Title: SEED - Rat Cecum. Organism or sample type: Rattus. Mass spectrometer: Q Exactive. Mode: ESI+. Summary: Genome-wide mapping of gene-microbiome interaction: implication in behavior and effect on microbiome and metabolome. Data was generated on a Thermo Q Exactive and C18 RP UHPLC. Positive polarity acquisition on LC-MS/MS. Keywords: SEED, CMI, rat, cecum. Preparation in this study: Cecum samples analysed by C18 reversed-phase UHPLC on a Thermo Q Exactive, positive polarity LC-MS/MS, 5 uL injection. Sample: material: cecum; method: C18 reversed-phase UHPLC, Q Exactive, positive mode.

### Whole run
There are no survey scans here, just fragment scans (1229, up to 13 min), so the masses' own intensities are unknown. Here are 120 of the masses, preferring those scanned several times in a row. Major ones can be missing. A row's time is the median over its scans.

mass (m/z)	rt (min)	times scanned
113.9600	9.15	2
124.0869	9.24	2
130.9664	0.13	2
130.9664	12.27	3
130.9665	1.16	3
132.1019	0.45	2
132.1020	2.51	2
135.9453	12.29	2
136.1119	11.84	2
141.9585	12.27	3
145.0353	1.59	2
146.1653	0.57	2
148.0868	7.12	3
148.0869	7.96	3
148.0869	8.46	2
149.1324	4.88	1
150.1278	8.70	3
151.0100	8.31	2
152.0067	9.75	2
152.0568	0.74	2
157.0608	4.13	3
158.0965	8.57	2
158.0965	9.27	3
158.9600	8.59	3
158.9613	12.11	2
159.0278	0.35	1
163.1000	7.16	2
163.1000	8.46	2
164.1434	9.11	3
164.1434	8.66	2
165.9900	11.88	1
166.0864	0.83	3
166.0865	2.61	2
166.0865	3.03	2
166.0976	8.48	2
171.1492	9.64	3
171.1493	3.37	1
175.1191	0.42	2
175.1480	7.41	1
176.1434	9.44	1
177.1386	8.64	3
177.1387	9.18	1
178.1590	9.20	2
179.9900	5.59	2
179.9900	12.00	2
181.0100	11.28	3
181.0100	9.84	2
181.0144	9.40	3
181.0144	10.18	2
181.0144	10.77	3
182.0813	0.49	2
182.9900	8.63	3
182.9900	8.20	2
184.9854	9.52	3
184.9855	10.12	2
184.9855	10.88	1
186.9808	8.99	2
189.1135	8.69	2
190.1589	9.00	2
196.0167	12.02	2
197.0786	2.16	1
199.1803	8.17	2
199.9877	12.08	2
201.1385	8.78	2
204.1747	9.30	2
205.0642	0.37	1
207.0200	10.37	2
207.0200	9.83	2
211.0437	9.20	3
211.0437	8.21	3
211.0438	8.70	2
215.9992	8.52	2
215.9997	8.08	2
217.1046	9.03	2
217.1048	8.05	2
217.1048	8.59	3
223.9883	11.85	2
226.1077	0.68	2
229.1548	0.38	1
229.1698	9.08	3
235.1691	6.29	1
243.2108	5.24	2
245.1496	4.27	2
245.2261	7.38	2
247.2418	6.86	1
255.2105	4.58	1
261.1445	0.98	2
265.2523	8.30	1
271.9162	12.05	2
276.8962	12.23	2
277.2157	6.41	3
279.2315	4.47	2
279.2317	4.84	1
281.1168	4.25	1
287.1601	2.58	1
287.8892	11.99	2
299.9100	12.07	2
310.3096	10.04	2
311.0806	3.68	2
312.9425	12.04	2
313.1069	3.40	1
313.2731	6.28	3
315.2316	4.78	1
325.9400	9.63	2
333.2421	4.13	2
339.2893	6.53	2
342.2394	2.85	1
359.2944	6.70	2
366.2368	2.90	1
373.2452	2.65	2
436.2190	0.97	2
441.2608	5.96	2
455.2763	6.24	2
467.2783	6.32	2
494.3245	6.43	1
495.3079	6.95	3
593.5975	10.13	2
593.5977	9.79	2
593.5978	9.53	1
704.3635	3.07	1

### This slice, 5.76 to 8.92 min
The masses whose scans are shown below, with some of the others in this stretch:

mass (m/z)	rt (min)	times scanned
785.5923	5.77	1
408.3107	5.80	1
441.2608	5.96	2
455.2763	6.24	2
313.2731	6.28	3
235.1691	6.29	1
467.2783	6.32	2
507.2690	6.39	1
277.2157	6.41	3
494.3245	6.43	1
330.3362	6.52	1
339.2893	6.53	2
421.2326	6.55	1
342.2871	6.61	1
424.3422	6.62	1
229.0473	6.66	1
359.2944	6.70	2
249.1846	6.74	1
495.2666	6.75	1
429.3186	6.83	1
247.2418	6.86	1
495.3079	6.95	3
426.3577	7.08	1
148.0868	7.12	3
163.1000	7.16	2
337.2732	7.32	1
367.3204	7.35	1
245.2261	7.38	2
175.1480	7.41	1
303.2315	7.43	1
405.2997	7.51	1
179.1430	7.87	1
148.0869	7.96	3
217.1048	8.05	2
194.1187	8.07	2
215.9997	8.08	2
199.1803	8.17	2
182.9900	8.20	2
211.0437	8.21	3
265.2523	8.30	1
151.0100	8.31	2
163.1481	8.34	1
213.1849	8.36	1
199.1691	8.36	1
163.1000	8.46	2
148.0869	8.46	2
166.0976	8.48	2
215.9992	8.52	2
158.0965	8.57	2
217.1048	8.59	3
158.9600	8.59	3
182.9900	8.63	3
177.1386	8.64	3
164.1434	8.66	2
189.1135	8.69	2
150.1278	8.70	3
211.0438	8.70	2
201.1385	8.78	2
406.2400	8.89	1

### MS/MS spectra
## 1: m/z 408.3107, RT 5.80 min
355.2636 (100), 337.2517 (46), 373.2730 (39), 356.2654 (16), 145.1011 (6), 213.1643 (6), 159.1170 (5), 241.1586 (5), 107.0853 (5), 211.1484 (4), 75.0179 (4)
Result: Ion formula C24H42NO4+; adduct and structure open. Likely class: Steroids and steroid derivatives.
Fragment ions: 107.0853: C8H11+; 145.1011: C11H13+; 159.1170: C12H15+; 211.1484: C16H19+; 213.1643: C16H21+; 337.2517: C24H33O+; 355.2636: C24H35O2+ (2 H2O + NH3 lost); 373.2730: C24H37O3+ (H2O + NH3 lost)

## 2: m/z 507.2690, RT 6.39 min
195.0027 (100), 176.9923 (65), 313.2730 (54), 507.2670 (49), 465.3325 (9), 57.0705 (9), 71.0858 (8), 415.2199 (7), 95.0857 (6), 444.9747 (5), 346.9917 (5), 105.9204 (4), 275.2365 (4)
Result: [M+Na]+ of LPG 16:0, C22H45O9P.
Fragment ions: 57.0705: C4H9+; 71.0858: C5H11+; 95.0857: C7H11+; 176.9923: C3H7NaO5P+; 195.0027: C3H9NaO6P+; 313.2730: C19H37O3+; 507.2670: C22H45NaO9P+ (precursor)

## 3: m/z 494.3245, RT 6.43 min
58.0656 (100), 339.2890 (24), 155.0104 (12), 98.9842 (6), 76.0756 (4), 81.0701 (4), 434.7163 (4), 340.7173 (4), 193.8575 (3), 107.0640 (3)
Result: C24H49NO7P+; most likely C24H48NO7P as [M+H]+. No structure assigned.
Fragment ions: 58.0656: C3H8N+; 76.0756: C3H10NO+; 81.0701: C6H9+; 98.9842: H4O4P+; 155.0104: C3H8O5P+; 339.2890: C21H39O3+
Structure candidates for C24H48NO7P [M+H]+, most likely first: CCCCCCCCC=CCCCCCCCC(=O)OCC(O)COP(=O)(O)OCCNC (in silico) 0.19; none of these 0.81

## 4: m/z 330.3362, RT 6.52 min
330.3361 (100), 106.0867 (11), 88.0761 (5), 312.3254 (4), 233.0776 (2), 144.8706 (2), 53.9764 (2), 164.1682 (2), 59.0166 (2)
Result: Ion formula C20H44NO2+; adduct and structure open.
Fragment ions: 312.3254: C20H42NO+ (H2O lost); 330.3361: C20H44NO2+ (precursor)

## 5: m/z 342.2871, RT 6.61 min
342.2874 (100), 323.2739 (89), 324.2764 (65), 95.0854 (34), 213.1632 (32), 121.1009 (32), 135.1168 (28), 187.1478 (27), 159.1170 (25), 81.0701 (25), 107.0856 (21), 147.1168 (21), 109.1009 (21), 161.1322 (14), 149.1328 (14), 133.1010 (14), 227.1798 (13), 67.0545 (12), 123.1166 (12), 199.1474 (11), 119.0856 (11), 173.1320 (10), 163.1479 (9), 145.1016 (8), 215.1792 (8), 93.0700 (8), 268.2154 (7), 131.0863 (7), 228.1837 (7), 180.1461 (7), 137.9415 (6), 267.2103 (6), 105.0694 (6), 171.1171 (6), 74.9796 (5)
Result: Ion formula probably C24H37O+. The selected precursor is its M+1 isotope peak.

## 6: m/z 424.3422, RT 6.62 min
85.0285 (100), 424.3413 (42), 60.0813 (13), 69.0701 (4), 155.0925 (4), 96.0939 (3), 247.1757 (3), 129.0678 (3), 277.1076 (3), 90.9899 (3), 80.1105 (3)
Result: Ion formula C25H46NO4+; adduct and structure open. Likely class: Fatty Acyls.
Fragment ions: 60.0813: C3H10N+; 69.0701: C5H9+; 85.0285: C4H5O2+; 424.3413: C25H46NO4+ (precursor)

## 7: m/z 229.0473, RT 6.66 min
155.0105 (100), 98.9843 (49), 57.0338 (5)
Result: Ion formula C6H14O7P+; adduct and structure open.
Fragment ions: 57.0338: C3H5O+; 98.9843: H4O4P+; 155.0105: C3H8O5P+ (C3H6O2 lost)

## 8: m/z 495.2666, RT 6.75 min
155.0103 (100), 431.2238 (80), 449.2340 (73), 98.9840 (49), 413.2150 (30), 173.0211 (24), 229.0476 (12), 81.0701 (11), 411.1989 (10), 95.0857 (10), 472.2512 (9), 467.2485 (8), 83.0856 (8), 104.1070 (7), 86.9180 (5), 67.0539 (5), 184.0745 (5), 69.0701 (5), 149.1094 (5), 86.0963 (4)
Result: By mass alone: 104.1070 C5H14NO+, 95.0857 C7H11+, 83.0856 C6H11+, 81.0701 C6H9+, 67.0539 C5H7+. No formula scored well. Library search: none.

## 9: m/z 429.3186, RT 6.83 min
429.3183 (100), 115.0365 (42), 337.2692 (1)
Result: C22H46NaO6+; most likely C22H46O6 as [M+Na]+. No structure assigned.
Fragment ions: 115.0365: C3H8NaO3+; 429.3183: C22H46NaO6+ (precursor)

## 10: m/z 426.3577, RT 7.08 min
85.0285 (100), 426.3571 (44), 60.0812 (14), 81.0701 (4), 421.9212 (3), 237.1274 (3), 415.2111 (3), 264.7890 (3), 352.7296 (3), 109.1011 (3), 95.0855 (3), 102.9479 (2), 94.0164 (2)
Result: Ion formula C25H48NO4+; adduct and structure open.
Fragment ions: 60.0812: C3H10N+; 85.0285: C4H5O2+; 426.3571: C25H48NO4+ (precursor)

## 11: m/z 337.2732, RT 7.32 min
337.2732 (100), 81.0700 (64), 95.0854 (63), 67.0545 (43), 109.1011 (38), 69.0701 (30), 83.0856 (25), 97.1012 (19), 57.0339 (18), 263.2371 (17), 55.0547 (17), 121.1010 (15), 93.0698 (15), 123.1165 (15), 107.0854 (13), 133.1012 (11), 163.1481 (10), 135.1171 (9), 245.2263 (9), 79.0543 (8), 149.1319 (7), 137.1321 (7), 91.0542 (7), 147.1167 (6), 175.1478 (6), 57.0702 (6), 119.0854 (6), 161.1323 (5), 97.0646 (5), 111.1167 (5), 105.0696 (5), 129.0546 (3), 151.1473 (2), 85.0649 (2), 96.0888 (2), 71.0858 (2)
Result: Ion formula C21H37O3+; adduct and structure open.
Fragment ions: 55.0547: C4H7+; 57.0339: C3H5O+; 57.0702: C4H9+; 67.0545: C5H7+; 69.0701: C5H9+; 79.0543: C6H7+; 81.0700: C6H9+; 83.0856: C6H11+; 91.0542: C7H7+; 93.0698: C7H9+; 95.0854: C7H11+; 97.0646: C6H9O+; 97.1012: C7H13+; 105.0696: C8H9+; 107.0854: C8H11+; 109.1011: C8H13+; 111.1167: C8H15+; 119.0854: C9H11+; 121.1010: C9H13+; 123.1165: C9H15+; 129.0546: C6H9O3+; 133.1012: C10H13+; 135.1171: C10H15+; 137.1321: C10H17+; 147.1167: C11H15+; 149.1319: C11H17+; 161.1323: C12H17+; 163.1481: C12H19+; 175.1478: C13H19+; 245.2263: C18H29+ (C3H8O3 lost); 263.2371: C18H31O+ (C3H6O2 lost); 337.2732: C21H37O3+ (precursor)

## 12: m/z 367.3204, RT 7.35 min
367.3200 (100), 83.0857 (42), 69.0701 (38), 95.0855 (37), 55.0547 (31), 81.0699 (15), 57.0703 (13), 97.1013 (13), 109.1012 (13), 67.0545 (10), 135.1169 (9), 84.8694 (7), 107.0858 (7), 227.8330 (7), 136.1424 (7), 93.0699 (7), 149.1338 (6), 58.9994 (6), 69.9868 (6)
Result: Probably MG 20:1, C23H44O4, as [M+H-H2O]+.
Fragment ions: 55.0547: C4H7+; 57.0703: C4H9+; 67.0545: C5H7+; 69.0701: C5H9+; 81.0699: C6H9+; 83.0857: C6H11+; 93.0699: C7H9+; 95.0855: C7H11+; 97.1013: C7H13+; 107.0858: C8H11+; 109.1012: C8H13+; 135.1169: C10H15+; 367.3200: C23H43O3+ (precursor)

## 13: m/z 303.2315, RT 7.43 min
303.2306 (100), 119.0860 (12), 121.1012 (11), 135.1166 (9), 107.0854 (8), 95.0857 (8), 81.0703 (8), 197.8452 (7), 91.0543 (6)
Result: Ion formula C20H31O2+; adduct and structure open.
Fragment ions: 81.0703: C6H9+; 91.0543: C7H7+; 95.0857: C7H11+; 107.0854: C8H11+; 119.0860: C9H11+; 121.1012: C9H13+; 135.1166: C10H15+; 303.2306: C20H31O2+ (precursor)

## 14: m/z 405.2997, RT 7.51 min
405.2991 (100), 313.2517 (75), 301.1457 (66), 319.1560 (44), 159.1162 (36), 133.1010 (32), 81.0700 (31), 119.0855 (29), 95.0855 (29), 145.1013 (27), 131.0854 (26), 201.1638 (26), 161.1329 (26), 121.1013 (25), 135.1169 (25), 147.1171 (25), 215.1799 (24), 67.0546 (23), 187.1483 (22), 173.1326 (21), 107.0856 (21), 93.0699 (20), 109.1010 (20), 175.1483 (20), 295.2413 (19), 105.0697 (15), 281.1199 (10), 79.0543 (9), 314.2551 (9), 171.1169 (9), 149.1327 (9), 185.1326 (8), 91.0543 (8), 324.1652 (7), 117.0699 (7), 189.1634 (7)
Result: C25H41O4+; most likely C25H40O4 as [M+H]+. No structure assigned. Likely class: Glycerolipids.
Fragment ions: 67.0546: C5H7+; 79.0543: C6H7+; 81.0700: C6H9+; 91.0543: C7H7+; 93.0699: C7H9+; 95.0855: C7H11+; 105.0697: C8H9+; 107.0856: C8H11+; 109.1010: C8H13+; 117.0699: C9H9+; 119.0855: C9H11+; 121.1013: C9H13+; 131.0854: C10H11+; 133.1010: C10H13+; 135.1169: C10H15+; 145.1013: C11H13+; 147.1171: C11H15+; 149.1327: C11H17+; 159.1162: C12H15+; 161.1329: C12H17+; 171.1169: C13H15+; 173.1326: C13H17+; 175.1483: C13H19+; 185.1326: C14H17+; 187.1483: C14H19+; 189.1634: C14H21+; 201.1638: C15H21+; 215.1799: C16H23+; 295.2413: C22H31+; 313.2517: C22H33O+ (C3H8O3 lost); 405.2991: C25H41O4+ (precursor)

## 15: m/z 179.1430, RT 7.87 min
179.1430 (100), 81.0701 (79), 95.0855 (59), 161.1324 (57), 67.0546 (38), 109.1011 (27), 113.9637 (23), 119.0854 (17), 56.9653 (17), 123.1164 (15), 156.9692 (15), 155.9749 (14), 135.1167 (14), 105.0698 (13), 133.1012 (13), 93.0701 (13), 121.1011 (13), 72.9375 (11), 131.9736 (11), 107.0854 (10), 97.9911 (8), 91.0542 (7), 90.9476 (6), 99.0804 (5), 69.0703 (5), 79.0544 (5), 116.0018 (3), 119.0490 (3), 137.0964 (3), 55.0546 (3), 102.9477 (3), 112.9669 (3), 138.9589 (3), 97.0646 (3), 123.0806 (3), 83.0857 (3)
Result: Ion formula C12H19O+; adduct and structure open.
Fragment ions: 55.0546: C4H7+; 67.0546: C5H7+; 69.0703: C5H9+; 79.0544: C6H7+; 81.0701: C6H9+ (C6H10O lost); 91.0542: C7H7+ (C5H12O lost); 93.0701: C7H9+ (C5H10O lost); 95.0855: C7H11+ (C5H8O lost); 99.0804: C6H11O+ (C6H8 lost); 105.0698: C8H9+ (C4H10O lost); 107.0854: C8H11+ (C4H8O lost); 109.1011: C8H13+ (C4H6O lost); 119.0854: C9H11+ (C3H8O lost); 121.1011: C9H13+ (C3H6O lost); 123.1164: C9H15+ (C3H4O lost); 133.1012: C10H13+ (C2H6O lost); 135.1167: C10H15+ (C2H4O lost); 137.0964: C9H13O+ (C3H6 lost); 161.1324: C12H17+ (H2O lost); 179.1430: C12H19O+ (precursor)

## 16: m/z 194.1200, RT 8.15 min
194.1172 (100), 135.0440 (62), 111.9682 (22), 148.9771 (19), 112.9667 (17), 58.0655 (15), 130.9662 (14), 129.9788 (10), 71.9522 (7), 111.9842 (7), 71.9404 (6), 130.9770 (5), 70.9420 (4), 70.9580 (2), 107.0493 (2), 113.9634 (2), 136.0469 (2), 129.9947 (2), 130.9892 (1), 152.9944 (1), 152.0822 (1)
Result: C11H16NO2+; most likely C11H15NO2 as [M+H]+. No structure assigned.

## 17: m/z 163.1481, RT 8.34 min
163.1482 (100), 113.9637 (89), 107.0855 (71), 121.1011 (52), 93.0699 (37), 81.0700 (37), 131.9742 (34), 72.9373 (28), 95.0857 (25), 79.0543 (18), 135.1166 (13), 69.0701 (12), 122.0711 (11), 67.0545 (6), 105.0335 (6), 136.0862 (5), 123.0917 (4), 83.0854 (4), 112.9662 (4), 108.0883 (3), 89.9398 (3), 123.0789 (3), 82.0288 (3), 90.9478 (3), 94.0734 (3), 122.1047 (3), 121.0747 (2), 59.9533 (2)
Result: Ion formula C12H19+; adduct and structure open.
Fragment ions: 67.0545: C5H7+ (C7H12 lost); 69.0701: C5H9+ (C7H10 lost); 79.0543: C6H7+ (C6H12 lost); 81.0700: C6H9+ (C6H10 lost); 83.0854: C6H11+ (C6H8 lost); 93.0699: C7H9+ (C5H10 lost); 95.0857: C7H11+ (C5H8 lost); 107.0855: C8H11+ (C4H8 lost); 121.1011: C9H13+ (C3H6 lost); 135.1166: C10H15+ (C2H4 lost); 163.1482: C12H19+ (precursor)

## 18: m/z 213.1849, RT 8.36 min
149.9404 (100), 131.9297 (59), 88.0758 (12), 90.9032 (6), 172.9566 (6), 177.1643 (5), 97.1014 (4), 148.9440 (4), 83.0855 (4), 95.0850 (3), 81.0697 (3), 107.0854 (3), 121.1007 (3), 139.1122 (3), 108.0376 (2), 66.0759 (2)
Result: Reads as inorganic or metal-containing ion.

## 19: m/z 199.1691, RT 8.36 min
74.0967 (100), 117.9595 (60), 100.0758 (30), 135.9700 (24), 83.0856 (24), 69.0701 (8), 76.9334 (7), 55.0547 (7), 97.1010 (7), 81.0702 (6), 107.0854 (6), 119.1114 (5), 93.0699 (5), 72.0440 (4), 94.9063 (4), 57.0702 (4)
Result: C12H23O2+; most likely C12H22O2 as [M+H]+. No structure assigned. Much of the strong signal is not assigned to this ion.

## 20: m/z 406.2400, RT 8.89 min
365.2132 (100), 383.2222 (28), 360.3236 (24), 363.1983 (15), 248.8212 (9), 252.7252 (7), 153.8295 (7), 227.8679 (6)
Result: Formula candidates: C23H36NO3S+, score 0.22. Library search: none.

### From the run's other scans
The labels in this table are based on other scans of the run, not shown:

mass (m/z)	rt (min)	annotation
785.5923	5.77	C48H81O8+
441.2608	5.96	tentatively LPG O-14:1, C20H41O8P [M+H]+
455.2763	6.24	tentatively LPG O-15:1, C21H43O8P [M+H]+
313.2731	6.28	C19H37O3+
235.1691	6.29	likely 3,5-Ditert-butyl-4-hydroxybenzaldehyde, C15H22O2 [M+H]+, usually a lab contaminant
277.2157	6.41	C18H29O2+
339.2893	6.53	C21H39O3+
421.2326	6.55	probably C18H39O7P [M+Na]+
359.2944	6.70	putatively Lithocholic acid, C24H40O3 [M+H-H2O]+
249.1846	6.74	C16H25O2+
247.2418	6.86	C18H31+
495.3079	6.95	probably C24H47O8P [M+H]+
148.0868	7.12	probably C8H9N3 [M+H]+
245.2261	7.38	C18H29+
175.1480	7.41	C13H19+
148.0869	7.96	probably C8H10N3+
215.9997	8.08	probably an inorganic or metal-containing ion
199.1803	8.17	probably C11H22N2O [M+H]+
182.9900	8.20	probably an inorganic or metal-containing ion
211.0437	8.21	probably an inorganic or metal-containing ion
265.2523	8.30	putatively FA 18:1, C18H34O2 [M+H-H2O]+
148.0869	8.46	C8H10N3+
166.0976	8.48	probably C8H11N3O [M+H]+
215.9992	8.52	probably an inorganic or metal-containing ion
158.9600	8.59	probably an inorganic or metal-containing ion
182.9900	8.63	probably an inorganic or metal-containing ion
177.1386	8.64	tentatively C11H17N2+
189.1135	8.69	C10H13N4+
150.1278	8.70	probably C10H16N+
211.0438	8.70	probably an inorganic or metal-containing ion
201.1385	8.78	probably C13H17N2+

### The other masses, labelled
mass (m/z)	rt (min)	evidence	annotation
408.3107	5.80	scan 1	C24H42NO4+
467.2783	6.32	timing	probably [M+H-H2O]+ of the molecule that gives 507.2690 (LPG 16:0)
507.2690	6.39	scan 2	LPG 16:0, C22H45O9P [M+Na]+
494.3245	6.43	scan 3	probably C24H48NO7P [M+H]+
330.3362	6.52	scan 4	C20H44NO2+
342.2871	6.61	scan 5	perhaps an isotope peak of C24H37O+
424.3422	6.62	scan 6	C25H46NO4+
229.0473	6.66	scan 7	C6H14O7P+
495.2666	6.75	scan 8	not assigned
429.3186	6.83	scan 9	probably C22H46O6 [M+Na]+
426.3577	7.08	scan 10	C25H48NO4+
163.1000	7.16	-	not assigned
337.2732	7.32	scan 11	C21H37O3+
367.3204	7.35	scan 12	likely MG 20:1, C23H44O4 [M+H-H2O]+
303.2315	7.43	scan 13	C20H31O2+
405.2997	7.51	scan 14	probably C25H40O4 [M+H]+
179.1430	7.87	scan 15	C12H19O+
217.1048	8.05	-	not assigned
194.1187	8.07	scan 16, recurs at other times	probably C11H15NO2 [M+H]+ (perhaps background, or a peak's tail)
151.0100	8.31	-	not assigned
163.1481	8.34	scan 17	C12H19+
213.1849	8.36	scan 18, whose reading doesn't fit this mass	not assigned
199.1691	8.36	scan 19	probably C12H22O2 [M+H]+ (the spectrum may be mixed)
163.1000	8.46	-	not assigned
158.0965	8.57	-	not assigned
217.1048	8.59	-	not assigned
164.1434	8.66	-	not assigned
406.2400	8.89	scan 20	not assigned

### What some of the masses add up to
- At 6.39 min, 2 masses probably come from one molecule, LPG 16:0 (C22H45O9P): 507.2690 [M+Na]+ and 467.2783 [M+H-H2O]+.